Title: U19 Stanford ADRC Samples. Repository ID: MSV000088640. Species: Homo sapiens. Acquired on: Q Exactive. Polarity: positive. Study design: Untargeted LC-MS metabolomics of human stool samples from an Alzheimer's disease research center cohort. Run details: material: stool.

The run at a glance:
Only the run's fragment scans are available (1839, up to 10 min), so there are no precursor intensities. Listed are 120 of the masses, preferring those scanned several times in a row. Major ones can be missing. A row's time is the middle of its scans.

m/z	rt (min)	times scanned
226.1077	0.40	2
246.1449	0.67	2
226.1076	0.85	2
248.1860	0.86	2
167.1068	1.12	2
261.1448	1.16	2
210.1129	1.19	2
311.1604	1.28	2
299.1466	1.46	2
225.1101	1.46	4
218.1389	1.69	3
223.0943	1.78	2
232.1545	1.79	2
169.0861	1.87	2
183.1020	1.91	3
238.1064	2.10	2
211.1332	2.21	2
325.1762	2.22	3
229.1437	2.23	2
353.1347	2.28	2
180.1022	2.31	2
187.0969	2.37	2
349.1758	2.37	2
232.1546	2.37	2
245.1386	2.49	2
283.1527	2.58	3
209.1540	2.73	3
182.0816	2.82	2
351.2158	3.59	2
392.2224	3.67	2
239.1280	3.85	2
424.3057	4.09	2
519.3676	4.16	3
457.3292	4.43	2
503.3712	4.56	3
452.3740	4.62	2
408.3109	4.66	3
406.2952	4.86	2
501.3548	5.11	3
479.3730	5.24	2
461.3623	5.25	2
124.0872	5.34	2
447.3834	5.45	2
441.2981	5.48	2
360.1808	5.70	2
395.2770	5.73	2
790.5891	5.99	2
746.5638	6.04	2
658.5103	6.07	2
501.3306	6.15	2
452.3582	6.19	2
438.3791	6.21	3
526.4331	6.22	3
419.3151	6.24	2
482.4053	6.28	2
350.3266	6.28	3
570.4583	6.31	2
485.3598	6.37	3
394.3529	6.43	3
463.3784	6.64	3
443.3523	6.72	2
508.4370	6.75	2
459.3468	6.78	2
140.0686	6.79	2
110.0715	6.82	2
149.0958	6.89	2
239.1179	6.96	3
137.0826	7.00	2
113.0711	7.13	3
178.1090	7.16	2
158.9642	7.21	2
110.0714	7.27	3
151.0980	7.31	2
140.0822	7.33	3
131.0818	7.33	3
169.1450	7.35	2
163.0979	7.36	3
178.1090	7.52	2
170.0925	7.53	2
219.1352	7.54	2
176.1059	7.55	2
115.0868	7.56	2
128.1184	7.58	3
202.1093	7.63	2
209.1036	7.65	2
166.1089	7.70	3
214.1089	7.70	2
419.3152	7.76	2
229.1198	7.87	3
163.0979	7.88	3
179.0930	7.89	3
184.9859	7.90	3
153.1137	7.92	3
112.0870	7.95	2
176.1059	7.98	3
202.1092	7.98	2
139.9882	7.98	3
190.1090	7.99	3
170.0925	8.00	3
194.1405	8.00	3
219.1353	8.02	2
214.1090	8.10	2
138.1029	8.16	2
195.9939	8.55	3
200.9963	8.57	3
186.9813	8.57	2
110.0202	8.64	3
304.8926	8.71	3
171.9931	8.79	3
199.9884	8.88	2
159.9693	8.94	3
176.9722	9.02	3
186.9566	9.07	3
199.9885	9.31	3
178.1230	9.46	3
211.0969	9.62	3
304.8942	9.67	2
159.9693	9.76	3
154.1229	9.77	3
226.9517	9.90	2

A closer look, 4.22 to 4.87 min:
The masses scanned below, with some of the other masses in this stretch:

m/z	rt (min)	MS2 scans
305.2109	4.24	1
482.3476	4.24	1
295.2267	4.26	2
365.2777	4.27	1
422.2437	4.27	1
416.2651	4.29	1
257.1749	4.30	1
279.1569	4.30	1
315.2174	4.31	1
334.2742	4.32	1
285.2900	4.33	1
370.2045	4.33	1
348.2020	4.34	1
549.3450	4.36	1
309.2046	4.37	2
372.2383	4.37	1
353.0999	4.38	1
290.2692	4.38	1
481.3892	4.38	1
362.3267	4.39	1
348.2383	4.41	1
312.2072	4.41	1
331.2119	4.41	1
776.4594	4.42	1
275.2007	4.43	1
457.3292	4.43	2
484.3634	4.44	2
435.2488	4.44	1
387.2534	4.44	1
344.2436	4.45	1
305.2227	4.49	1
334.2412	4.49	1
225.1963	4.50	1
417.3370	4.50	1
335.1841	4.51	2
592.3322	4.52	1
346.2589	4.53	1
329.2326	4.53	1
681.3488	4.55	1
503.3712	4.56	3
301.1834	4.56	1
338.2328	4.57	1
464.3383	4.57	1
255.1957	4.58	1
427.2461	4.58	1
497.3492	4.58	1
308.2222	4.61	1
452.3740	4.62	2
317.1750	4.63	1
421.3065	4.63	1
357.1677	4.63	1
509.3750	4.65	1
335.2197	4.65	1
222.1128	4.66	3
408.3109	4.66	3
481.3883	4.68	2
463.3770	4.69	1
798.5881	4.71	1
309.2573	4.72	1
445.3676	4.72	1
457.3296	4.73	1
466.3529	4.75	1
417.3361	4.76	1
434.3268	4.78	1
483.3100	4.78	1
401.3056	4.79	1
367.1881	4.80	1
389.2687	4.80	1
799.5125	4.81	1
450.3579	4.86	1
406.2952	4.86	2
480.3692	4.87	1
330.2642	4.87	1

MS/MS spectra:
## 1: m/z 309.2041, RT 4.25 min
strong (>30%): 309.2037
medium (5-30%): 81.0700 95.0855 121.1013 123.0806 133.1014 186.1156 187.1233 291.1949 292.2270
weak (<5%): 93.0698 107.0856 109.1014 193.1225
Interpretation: Neutral losses: H2O to 291.1949. By mass alone: 109.1014 C8H13+, 107.0856 C8H11+, 95.0855 C7H11+, 93.0698 C7H9+, 81.0700 C6H9+.

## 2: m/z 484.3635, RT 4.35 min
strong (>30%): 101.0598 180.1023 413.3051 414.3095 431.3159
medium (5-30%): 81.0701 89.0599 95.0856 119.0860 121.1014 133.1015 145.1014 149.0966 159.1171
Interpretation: Ion formula C27H50NO6+; adduct and structure open. Likely class: Steroids and steroid derivatives.
Assigned peaks: 81.0701: C6H9+ | 95.0856: C7H11+ | 101.0598: C5H9O2+ | 119.0860: C9H11+ | 121.1014: C9H13+ | 133.1015: C10H13+ | 145.1014: C11H13+ | 149.0966: C10H13O+ | 159.1171: C12H15+ | 180.1023: C10H14NO2+ | 413.3051: C27H41O3+ | 431.3159: C27H43O4+ (2 H2O + NH3 lost)

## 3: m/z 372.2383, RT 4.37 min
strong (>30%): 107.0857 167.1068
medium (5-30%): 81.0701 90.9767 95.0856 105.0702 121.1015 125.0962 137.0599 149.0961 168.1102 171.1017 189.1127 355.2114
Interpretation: Ion formula C19H34NO6+; adduct and structure open.
Assigned peaks: 81.0701: C6H9+ | 95.0856: C7H11+ | 105.0702: C8H9+ | 107.0857: C8H11+ | 121.1015: C9H13+ | 125.0962: C8H13O+ | 137.0599: C8H9O2+ | 149.0961: C10H13O+ | 167.1068: C10H15O2+ | 171.1017: C9H15O3+ | 189.1127: C9H17O4+ | 355.2114: C19H31O6+ (NH3 lost)

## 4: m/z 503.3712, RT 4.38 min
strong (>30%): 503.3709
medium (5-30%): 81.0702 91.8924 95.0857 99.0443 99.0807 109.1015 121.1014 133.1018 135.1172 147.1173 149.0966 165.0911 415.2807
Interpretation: C29H52NaO5+; most likely C29H52O5 as [M+Na]+. No structure assigned. Another ion of the same compound would help confirm this.
Assigned peaks: 81.0702: C6H9+ | 95.0857: C7H11+ | 99.0443: C5H7O2+ | 99.0807: C6H11O+ | 109.1015: C8H13+ | 121.1014: C9H13+ | 133.1018: C10H13+ | 135.1172: C10H15+ | 147.1173: C11H15+ | 149.0966: C10H13O+ | 165.0911: C10H13O2+ | 503.3709: C29H52NaO5+ precursor

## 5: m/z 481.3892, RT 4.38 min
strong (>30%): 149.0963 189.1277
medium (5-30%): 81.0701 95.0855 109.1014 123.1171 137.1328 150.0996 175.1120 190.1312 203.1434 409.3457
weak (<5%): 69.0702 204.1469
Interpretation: C29H53O5+; most likely C29H52O5 as [M+H]+. No structure assigned.
Assigned peaks: 69.0702: C5H9+ | 81.0701: C6H9+ | 95.0855: C7H11+ | 109.1014: C8H13+ | 123.1171: C9H15+ | 137.1328: C10H17+ | 149.0963: C10H13O+ | 175.1120: C12H15O+ | 189.1277: C13H17O+ | 203.1434: C14H19O+ | 409.3457: C29H45O+

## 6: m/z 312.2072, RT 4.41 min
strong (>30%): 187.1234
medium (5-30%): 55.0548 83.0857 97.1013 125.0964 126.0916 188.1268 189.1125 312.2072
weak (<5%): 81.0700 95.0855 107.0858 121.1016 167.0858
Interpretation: Ion formula C19H26N3O+; adduct and structure open.
Assigned peaks: 55.0548: C4H7+ | 81.0700: C6H9+ | 83.0857: C6H11+ | 97.1013: C7H13+ | 125.0964: C8H13O+ | 126.0916: C7H12NO+ | 187.1234: C12H15N2+ | 312.2072: C19H26N3O+ precursor

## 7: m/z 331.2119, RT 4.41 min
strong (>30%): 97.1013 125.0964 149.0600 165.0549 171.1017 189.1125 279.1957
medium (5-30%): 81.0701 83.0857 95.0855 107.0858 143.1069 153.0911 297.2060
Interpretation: C17H31O6+; most likely C17H30O6 as [M+H]+. No structure assigned.
Assigned peaks: 81.0701: C6H9+ | 83.0857: C6H11+ | 95.0855: C7H11+ | 97.1013: C7H13+ | 107.0858: C8H11+ | 125.0964: C8H13O+ | 143.1069: C8H15O2+ | 149.0600: C9H9O2+ | 153.0911: C9H13O2+ | 165.0549: C9H9O3+ | 171.1017: C9H15O3+ | 189.1125: C9H17O4+
Candidates for C17H30O6 [M+H]+, with the chance of each: O=C(O)CCCCCCCOC(=O)CCCCCCCC(=O)O (in silico) (0.10) | other (0.90)

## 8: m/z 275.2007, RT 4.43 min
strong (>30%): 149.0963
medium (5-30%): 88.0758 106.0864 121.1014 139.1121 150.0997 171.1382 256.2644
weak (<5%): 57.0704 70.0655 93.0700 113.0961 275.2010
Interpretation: Ion formula C18H27O2+; adduct and structure open.
Assigned peaks: 57.0704: C4H9+ | 113.0961: C7H13O+ | 121.1014: C9H13+ | 139.1121: C9H15O+ | 149.0963: C10H13O+ | 171.1382: C10H19O2+ | 275.2010: C18H27O2+ precursor

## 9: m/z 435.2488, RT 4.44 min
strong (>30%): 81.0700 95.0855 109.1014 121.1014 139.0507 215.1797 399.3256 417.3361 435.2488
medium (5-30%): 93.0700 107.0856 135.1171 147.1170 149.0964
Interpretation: Candidate ion formulas, none certain: C23H35N2O6+, score 0.28. By mass alone: 149.0964 C10H13O+, 147.1170 C11H15+, 139.0507 C6H7N2O2+, 135.1171 C10H15+, 121.1014 C9H13+, 109.1014 C8H13+, 107.0856 C8H11+, 95.0855 C7H11+, 93.0700 C7H9+, 81.0700 C6H9+.

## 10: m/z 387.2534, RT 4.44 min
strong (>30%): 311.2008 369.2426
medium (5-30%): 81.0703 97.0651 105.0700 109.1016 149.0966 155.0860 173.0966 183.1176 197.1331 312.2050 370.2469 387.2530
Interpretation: Ion formula C24H35O4+; adduct and structure open. Likely class: Steroids and steroid derivatives.
Assigned peaks: 81.0703: C6H9+ | 97.0651: C6H9O+ | 105.0700: C8H9+ | 109.1016: C8H13+ | 149.0966: C10H13O+ | 155.0860: C12H11+ | 173.0966: C12H13O+ | 183.1176: C14H15+ | 197.1331: C15H17+ | 311.2008: C21H27O2+ (C3H8O2 lost) | 369.2426: C24H33O3+ (H2O lost) | 387.2530: C24H35O4+ precursor

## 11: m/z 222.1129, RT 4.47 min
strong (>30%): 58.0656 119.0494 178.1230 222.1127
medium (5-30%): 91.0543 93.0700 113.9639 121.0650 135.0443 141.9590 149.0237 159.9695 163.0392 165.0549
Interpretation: Ion formula C12H16NO3+; adduct and structure open.
Assigned peaks: 58.0656: C3H8N+ | 91.0543: C7H7+ | 93.0700: C7H9+ | 119.0494: C8H7O+ | 121.0650: C8H9O+ | 135.0443: C8H7O2+ (C4H9NO lost) | 149.0237: C8H5O3+ (C4H11N lost) | 163.0392: C9H7O3+ (C3H9N lost) | 165.0549: C9H9O3+ (C3H7N lost) | 178.1230: C11H16NO+ (CO2 lost) | 222.1127: C12H16NO3+ precursor

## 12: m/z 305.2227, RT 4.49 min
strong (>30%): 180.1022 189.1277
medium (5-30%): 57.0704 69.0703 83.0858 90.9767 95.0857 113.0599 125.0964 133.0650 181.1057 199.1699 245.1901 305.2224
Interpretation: Precursor ion composition C18H29N2O2+; no structure assigned.
Assigned peaks: 57.0704: C4H9+ | 69.0703: C5H9+ | 83.0858: C6H11+ | 95.0857: C7H11+ | 113.0599: C6H9O2+ | 125.0964: C8H13O+ | 133.0650: C9H9O+ | 180.1022: C10H14NO2+ | 189.1277: C13H17O+ | 199.1699: C12H23O2+ | 245.1901: C17H25O+ (CH4N2O lost) | 305.2224: C18H29N2O2+ precursor

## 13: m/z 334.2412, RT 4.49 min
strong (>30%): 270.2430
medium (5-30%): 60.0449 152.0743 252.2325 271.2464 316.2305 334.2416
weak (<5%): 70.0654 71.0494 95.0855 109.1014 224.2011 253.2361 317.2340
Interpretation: C17H36NO3S+; most likely C17H35NO3S as [M+H]+. No structure assigned.
Assigned peaks: 60.0449: C2H6NO+ | 71.0494: C4H7O+ | 95.0855: C7H11+ | 152.0743: C5H14NO2S+ | 252.2325: C16H30NO+ | 270.2430: C16H32NO2+ (CH4OS lost) | 316.2305: C17H34NO2S+ (H2O lost) | 334.2416: C17H36NO3S+ precursor
Candidates for C17H35NO3S [M+H]+, with the chance of each: CCCCCCCCCCCC(=O)NC(CO)CCS(C)=O (in silico) (0.19) | other (0.81)

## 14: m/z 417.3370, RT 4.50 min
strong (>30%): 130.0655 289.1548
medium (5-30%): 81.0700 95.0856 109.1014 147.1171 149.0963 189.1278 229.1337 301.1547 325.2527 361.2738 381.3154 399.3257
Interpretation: Tentative composition C27H45O3+. Some main peaks are unassigned, so the spectrum may be mixed.

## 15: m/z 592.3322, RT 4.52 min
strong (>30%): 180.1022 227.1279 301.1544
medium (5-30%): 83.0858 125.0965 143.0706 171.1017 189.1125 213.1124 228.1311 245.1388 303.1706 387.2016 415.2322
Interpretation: Ion formula C28H50NO12+; adduct and structure open.
Assigned peaks: 83.0858: C6H11+ | 125.0965: C8H13O+ | 143.0706: C7H11O3+ | 171.1017: C9H15O3+ | 180.1022: C10H14NO2+ | 189.1125: C9H17O4+ | 213.1124: C11H17O4+ | 227.1279: C12H19O4+ | 245.1388: C12H21O5+ | 387.2016: C19H31O8+ | 415.2322: C21H35O8+

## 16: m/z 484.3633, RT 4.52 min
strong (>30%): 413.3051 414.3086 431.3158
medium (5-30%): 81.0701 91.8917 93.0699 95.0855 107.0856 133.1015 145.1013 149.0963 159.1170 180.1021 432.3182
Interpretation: C27H50NO6+; most likely C27H46O6 as [M+NH4]+. No structure assigned. Likely class: Steroids and steroid derivatives.
Assigned peaks: 81.0701: C6H9+ | 93.0699: C7H9+ | 95.0855: C7H11+ | 107.0856: C8H11+ | 133.1015: C10H13+ | 145.1013: C11H13+ | 149.0963: C10H13O+ | 159.1170: C12H15+ | 180.1021: C10H14NO2+ | 413.3051: C27H41O3+ | 431.3158: C27H43O4+ (2 H2O + NH3 lost)
Candidates for C27H46O6 [M+NH4]+, with the chance of each: CC(CCC(O)C(C)C(=O)O)C1CCC2C3C(O)CC4CC(O)CCC4(C)C3CC(O)C12C (0.13) | CC(CCCC(C)(O)C(=O)O)C1CCC2C3C(O)CC4CC(O)CCC4(C)C3CC(O)C12C (0.11) | CC(CCC(O)C(C)C(=O)O)C1C(O)CC2C3C(O)CC4CC(O)CCC4(C)C3CCC21C (0.03) | other (0.73)

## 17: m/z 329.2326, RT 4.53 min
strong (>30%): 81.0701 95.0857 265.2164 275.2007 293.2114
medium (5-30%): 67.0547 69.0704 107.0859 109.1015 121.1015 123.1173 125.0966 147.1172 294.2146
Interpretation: Ion formula C18H33O5+; adduct and structure open. Likely class: Fatty Acyls.
Assigned peaks: 67.0547: C5H7+ | 69.0704: C5H9+ | 81.0701: C6H9+ | 95.0857: C7H11+ | 107.0859: C8H11+ | 109.1015: C8H13+ | 121.1015: C9H13+ | 123.1173: C9H15+ | 125.0966: C8H13O+ | 147.1172: C11H15+ | 265.2164: C17H29O2+ (CH2O2 + H2O lost) | 275.2007: C18H27O2+ (3 H2O lost) | 293.2114: C18H29O3+ (2 H2O lost)

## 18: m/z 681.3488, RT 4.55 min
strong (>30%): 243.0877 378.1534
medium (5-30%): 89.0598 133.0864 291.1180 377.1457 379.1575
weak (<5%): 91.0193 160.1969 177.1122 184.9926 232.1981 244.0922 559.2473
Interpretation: By mass alone: 133.0864 C6H13O3+, 89.0598 C4H9O2+.

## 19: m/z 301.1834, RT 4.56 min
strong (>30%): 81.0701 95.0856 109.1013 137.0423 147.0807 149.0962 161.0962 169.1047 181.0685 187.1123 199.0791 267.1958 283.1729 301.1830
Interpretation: Level 4: C16H29O3S+.
Assigned peaks: 81.0701: C6H9+ | 95.0856: C7H11+ | 109.1013: C8H13+ | 137.0423: C8H9S+ | 147.0807: C10H11O+ | 149.0962: C10H13O+ | 161.0962: C11H13O+ | 169.1047: C10H17S+ | 187.1123: C13H15O+ | 199.0791: C10H15O2S+ | 267.1958: C16H27O3+ (H2S lost) | 283.1729: C16H27O2S+ (H2O lost) | 301.1830: C16H29O3S+ precursor

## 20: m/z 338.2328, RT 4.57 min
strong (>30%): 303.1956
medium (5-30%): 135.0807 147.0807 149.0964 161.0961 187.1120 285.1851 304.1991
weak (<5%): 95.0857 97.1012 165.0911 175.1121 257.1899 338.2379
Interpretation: C19H32NO4+; most likely C19H28O4 as [M+NH4]+. No structure assigned.
Assigned peaks: 135.0807: C9H11O+ | 147.0807: C10H11O+ | 149.0964: C10H13O+ | 161.0961: C11H13O+ | 175.1121: C12H15O+ | 285.1851: C19H25O2+ (2 H2O + NH3 lost) | 303.1956: C19H27O3+ (H2O + NH3 lost)

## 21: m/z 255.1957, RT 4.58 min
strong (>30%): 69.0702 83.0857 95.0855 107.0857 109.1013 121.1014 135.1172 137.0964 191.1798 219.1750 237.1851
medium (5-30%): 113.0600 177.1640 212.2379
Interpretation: Ion formula C15H27O3+; adduct and structure open.
Assigned peaks: 69.0702: C5H9+ | 83.0857: C6H11+ | 95.0855: C7H11+ | 107.0857: C8H11+ | 109.1013: C8H13+ | 113.0600: C6H9O2+ | 121.1014: C9H13+ | 135.1172: C10H15+ | 137.0964: C9H13O+ | 177.1640: C13H21+ (C2H6O3 lost) | 191.1798: C14H23+ (CH2O2 + H2O lost) | 219.1750: C15H23O+ (2 H2O lost) | 237.1851: C15H25O2+ (H2O lost)

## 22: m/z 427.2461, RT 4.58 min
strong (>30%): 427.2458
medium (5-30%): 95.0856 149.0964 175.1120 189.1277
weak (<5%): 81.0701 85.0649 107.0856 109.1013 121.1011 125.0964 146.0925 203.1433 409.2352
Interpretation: Candidate ion formulas, none certain: C22H31N6O3+, score 0.34. Neutral losses: H2O to 409.2352. By mass alone: 149.0964 C10H13O+, 146.0925 C5H12N3O2+, 125.0964 C8H13O+, 121.1011 C9H13+, 109.1013 C8H13+, 107.0856 C8H11+, 95.0856 C7H11+, 85.0649 C5H9O+, 81.0701 C6H9+.

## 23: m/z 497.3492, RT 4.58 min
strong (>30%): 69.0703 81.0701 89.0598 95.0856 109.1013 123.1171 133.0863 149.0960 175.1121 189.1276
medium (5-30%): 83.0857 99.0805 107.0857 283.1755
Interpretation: Tentative composition C28H49O7+. Another ion of the same compound would help confirm this.
Assigned peaks: 69.0703: C5H9+ | 81.0701: C6H9+ | 83.0857: C6H11+ | 95.0856: C7H11+ | 99.0805: C6H11O+ | 107.0857: C8H11+ | 109.1013: C8H13+ | 123.1171: C9H15+ | 149.0960: C10H13O+ | 175.1121: C12H15O+ | 189.1276: C13H17O+ | 283.1755: C12H27O7+

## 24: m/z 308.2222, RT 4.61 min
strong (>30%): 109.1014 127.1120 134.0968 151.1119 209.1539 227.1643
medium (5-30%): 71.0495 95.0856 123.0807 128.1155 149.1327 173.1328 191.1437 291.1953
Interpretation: Ion formula C18H30NO3+; adduct and structure open.
Assigned peaks: 71.0495: C4H7O+ | 95.0856: C7H11+ | 109.1014: C8H13+ | 123.0807: C8H11O+ | 127.1120: C8H15O+ | 134.0968: C9H12N+ | 149.1327: C11H17+ | 151.1119: C10H15O+ | 173.1328: C13H17+ | 191.1437: C13H19O+ | 209.1539: C13H21O2+ (C5H9NO lost) | 227.1643: C13H23O3+ (C5H7N lost) | 291.1953: C18H27O3+ (NH3 lost)

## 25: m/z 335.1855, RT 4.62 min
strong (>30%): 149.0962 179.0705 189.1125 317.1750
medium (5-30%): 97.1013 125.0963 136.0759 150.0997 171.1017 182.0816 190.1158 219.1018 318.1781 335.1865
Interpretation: Tentative composition C19H27O5+.
Assigned peaks: 97.1013: C7H13+ | 125.0963: C8H13O+ | 149.0962: C10H13O+ | 171.1017: C9H15O3+ | 179.0705: C10H11O3+ | 189.1125: C9H17O4+ | 219.1018: C13H15O3+ | 317.1750: C19H25O4+ (H2O lost) | 335.1865: C19H27O5+ precursor

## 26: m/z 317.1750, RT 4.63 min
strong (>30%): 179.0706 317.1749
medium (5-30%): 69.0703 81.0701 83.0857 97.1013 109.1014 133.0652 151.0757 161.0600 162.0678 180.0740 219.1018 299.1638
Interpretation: Ion formula C19H25O4+; adduct and structure open.
Assigned peaks: 69.0703: C5H9+ | 81.0701: C6H9+ | 83.0857: C6H11+ | 97.1013: C7H13+ | 109.1014: C8H13+ | 133.0652: C9H9O+ | 151.0757: C9H11O2+ | 161.0600: C10H9O2+ | 179.0706: C10H11O3+ | 219.1018: C13H15O3+ (C6H10O lost) | 299.1638: C19H23O3+ (H2O lost) | 317.1749: C19H25O4+ precursor

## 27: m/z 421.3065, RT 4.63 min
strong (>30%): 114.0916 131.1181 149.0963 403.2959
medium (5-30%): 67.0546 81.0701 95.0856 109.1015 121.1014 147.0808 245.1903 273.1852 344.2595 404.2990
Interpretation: C24H41N2O4+; most likely C24H40N2O4 as [M+H]+. No structure assigned.
Assigned peaks: 67.0546: C5H7+ | 81.0701: C6H9+ | 95.0856: C7H11+ | 109.1015: C8H13+ | 114.0916: C6H12NO+ | 121.1014: C9H13+ | 131.1181: C6H15N2O+ | 147.0808: C10H11O+ | 149.0963: C10H13O+ | 245.1903: C17H25O+ | 273.1852: C18H25O2+ | 344.2595: C22H34NO2+ (C2H7NO2 lost) | 403.2959: C24H39N2O3+ (H2O lost)

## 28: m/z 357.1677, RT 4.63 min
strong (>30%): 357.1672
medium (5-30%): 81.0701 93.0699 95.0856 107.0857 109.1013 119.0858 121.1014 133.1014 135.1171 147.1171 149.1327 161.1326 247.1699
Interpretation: Tentative composition C19H26NaO5+. Another ion of the same compound would help confirm this.
Assigned peaks: 81.0701: C6H9+ | 93.0699: C7H9+ | 95.0856: C7H11+ | 107.0857: C8H11+ | 109.1013: C8H13+ | 119.0858: C9H11+ | 121.1014: C9H13+ | 133.1014: C10H13+ | 135.1171: C10H15+ | 147.1171: C11H15+ | 149.1327: C11H17+ | 161.1326: C12H17+ | 247.1699: C16H23O2+ | 357.1672: C19H26NaO5+ precursor

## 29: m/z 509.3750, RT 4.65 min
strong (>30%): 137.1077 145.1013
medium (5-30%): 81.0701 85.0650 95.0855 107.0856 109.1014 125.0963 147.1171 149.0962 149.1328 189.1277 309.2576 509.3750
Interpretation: Candidate ion formulas, none certain: C32H49N2O3+, score 0.32. By mass alone: 149.1328 C11H17+, 149.0962 C10H13O+, 147.1171 C11H15+, 145.1013 C11H13+, 137.1077 C8H13N2+, 125.0963 C8H13O+, 109.1014 C8H13+, 107.0856 C8H11+, 95.0855 C7H11+, 85.0650 C5H9O+, 81.0701 C6H9+.

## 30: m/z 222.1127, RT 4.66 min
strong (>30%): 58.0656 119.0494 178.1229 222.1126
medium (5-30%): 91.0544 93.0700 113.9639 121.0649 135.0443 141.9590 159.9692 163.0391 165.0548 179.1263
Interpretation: Ion formula C12H16NO3+; adduct and structure open.
Assigned peaks: 58.0656: C3H8N+ | 91.0544: C7H7+ | 93.0700: C7H9+ | 119.0494: C8H7O+ | 121.0649: C8H9O+ | 135.0443: C8H7O2+ (C4H9NO lost) | 163.0391: C9H7O3+ (C3H9N lost) | 165.0548: C9H9O3+ (C3H7N lost) | 178.1229: C11H16NO+ (CO2 lost) | 222.1126: C12H16NO3+ precursor

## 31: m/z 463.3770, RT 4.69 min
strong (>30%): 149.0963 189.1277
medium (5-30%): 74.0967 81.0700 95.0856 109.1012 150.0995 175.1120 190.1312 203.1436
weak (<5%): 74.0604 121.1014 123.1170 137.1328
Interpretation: C29H51O4+; most likely C29H50O4 as [M+H]+. No structure assigned.
Assigned peaks: 81.0700: C6H9+ | 95.0856: C7H11+ | 109.1012: C8H13+ | 121.1014: C9H13+ | 137.1328: C10H17+ | 149.0963: C10H13O+ | 175.1120: C12H15O+ | 189.1277: C13H17O+ | 203.1436: C14H19O+

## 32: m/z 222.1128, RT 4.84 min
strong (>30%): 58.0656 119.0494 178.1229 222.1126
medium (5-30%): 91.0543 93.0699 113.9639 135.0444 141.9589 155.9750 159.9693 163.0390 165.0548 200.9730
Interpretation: Ion formula C12H16NO3+; adduct and structure open.
Assigned peaks: 58.0656: C3H8N+ | 91.0543: C7H7+ | 93.0699: C7H9+ | 119.0494: C8H7O+ | 135.0444: C8H7O2+ (C4H9NO lost) | 163.0390: C9H7O3+ (C3H9N lost) | 165.0548: C9H9O3+ (C3H7N lost) | 178.1229: C11H16NO+ (CO2 lost) | 222.1126: C12H16NO3+ precursor

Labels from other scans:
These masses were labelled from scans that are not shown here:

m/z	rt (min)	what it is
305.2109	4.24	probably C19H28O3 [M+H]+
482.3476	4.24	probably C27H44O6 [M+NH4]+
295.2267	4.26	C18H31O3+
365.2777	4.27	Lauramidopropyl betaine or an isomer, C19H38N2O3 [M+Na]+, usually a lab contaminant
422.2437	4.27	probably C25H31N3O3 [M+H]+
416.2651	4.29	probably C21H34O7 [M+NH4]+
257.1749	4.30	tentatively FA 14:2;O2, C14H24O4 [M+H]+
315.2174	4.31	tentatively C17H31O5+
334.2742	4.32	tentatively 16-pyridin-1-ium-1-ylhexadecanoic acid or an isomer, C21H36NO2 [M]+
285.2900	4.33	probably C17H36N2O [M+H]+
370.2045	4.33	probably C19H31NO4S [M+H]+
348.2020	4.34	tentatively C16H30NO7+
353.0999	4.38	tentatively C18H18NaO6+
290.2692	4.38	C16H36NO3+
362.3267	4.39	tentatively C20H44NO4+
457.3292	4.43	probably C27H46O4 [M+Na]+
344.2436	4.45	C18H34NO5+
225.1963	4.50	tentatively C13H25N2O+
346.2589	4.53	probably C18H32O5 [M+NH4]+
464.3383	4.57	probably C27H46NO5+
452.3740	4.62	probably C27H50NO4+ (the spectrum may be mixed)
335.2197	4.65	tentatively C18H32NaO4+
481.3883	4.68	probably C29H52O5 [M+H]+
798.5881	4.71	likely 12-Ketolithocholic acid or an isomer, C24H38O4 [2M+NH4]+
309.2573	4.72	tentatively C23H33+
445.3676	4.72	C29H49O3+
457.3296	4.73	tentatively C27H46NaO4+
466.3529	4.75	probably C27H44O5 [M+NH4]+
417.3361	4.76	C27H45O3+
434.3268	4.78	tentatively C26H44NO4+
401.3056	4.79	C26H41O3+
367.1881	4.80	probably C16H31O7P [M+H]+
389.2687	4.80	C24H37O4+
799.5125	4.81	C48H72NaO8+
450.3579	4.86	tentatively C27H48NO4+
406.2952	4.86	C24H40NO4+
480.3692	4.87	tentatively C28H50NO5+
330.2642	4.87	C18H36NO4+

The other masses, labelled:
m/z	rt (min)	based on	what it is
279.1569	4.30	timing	probably [M+Na]+ of the molecule that gives 257.1749 (tentatively FA 14:2;O2)
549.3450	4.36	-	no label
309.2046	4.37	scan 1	no label
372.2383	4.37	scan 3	C19H34NO6+
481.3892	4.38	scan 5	probably C29H52O5 [M+H]+
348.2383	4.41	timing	probably [M+NH4]+ of the molecule that gives 331.2119 (C17H30O6)
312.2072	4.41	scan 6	C19H26N3O+
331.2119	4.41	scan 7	probably C17H30O6 [M+H]+
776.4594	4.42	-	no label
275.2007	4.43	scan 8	C18H27O2+
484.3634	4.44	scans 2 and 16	probably C27H46O6 [M+NH4]+
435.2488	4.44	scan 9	no label
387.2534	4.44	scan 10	C24H35O4+
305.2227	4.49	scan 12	C18H29N2O2+
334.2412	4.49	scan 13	probably C17H35NO3S [M+H]+
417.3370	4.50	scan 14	tentatively C27H45O3+ (the spectrum may be mixed)
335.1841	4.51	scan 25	tentatively C19H27O5+
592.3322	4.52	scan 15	C28H50NO12+
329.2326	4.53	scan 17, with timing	probably [M+H]+ of the molecule that gives 346.2589 (C18H32O5)
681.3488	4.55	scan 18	no label
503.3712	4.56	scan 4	probably C29H52O5 [M+Na]+
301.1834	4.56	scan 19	C16H29O3S+
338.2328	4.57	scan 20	probably C19H28O4 [M+NH4]+
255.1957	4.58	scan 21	C15H27O3+
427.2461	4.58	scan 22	no label
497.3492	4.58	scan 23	tentatively C28H49O7+
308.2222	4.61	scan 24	C18H30NO3+
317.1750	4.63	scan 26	C19H25O4+
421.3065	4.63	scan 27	probably C24H40N2O4 [M+H]+
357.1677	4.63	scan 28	tentatively C19H26NaO5+
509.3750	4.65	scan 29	no label
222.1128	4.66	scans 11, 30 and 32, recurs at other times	C12H16NO3+ (perhaps background, or a peak's tail)
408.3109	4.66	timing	probably [M+NH4]+ of the molecule that gives 798.5881 (likely 12-Ketolithocholic acid or an isomer)
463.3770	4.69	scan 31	probably C29H50O4 [M+H]+
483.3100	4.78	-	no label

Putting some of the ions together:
- At 4.30 min, 2 masses probably come from one molecule, tentatively FA 14:2;O2 (C14H24O4): 257.1749 [M+H]+ and 279.1569 [M+Na]+.
- At 4.41 min, 2 masses probably come from one molecule, C17H30O6: 331.2119 [M+H]+ and 348.2383 [M+NH4]+.
- At 4.53 min, 2 masses probably come from one molecule, C18H32O5: 346.2589 [M+NH4]+ and 329.2326 [M+H]+.
- At 4.71 min, 2 masses probably come from one molecule, likely 12-Ketolithocholic acid or an isomer (C24H38O4): 798.5881 [2M+NH4]+ and 408.3109 [M+NH4]+.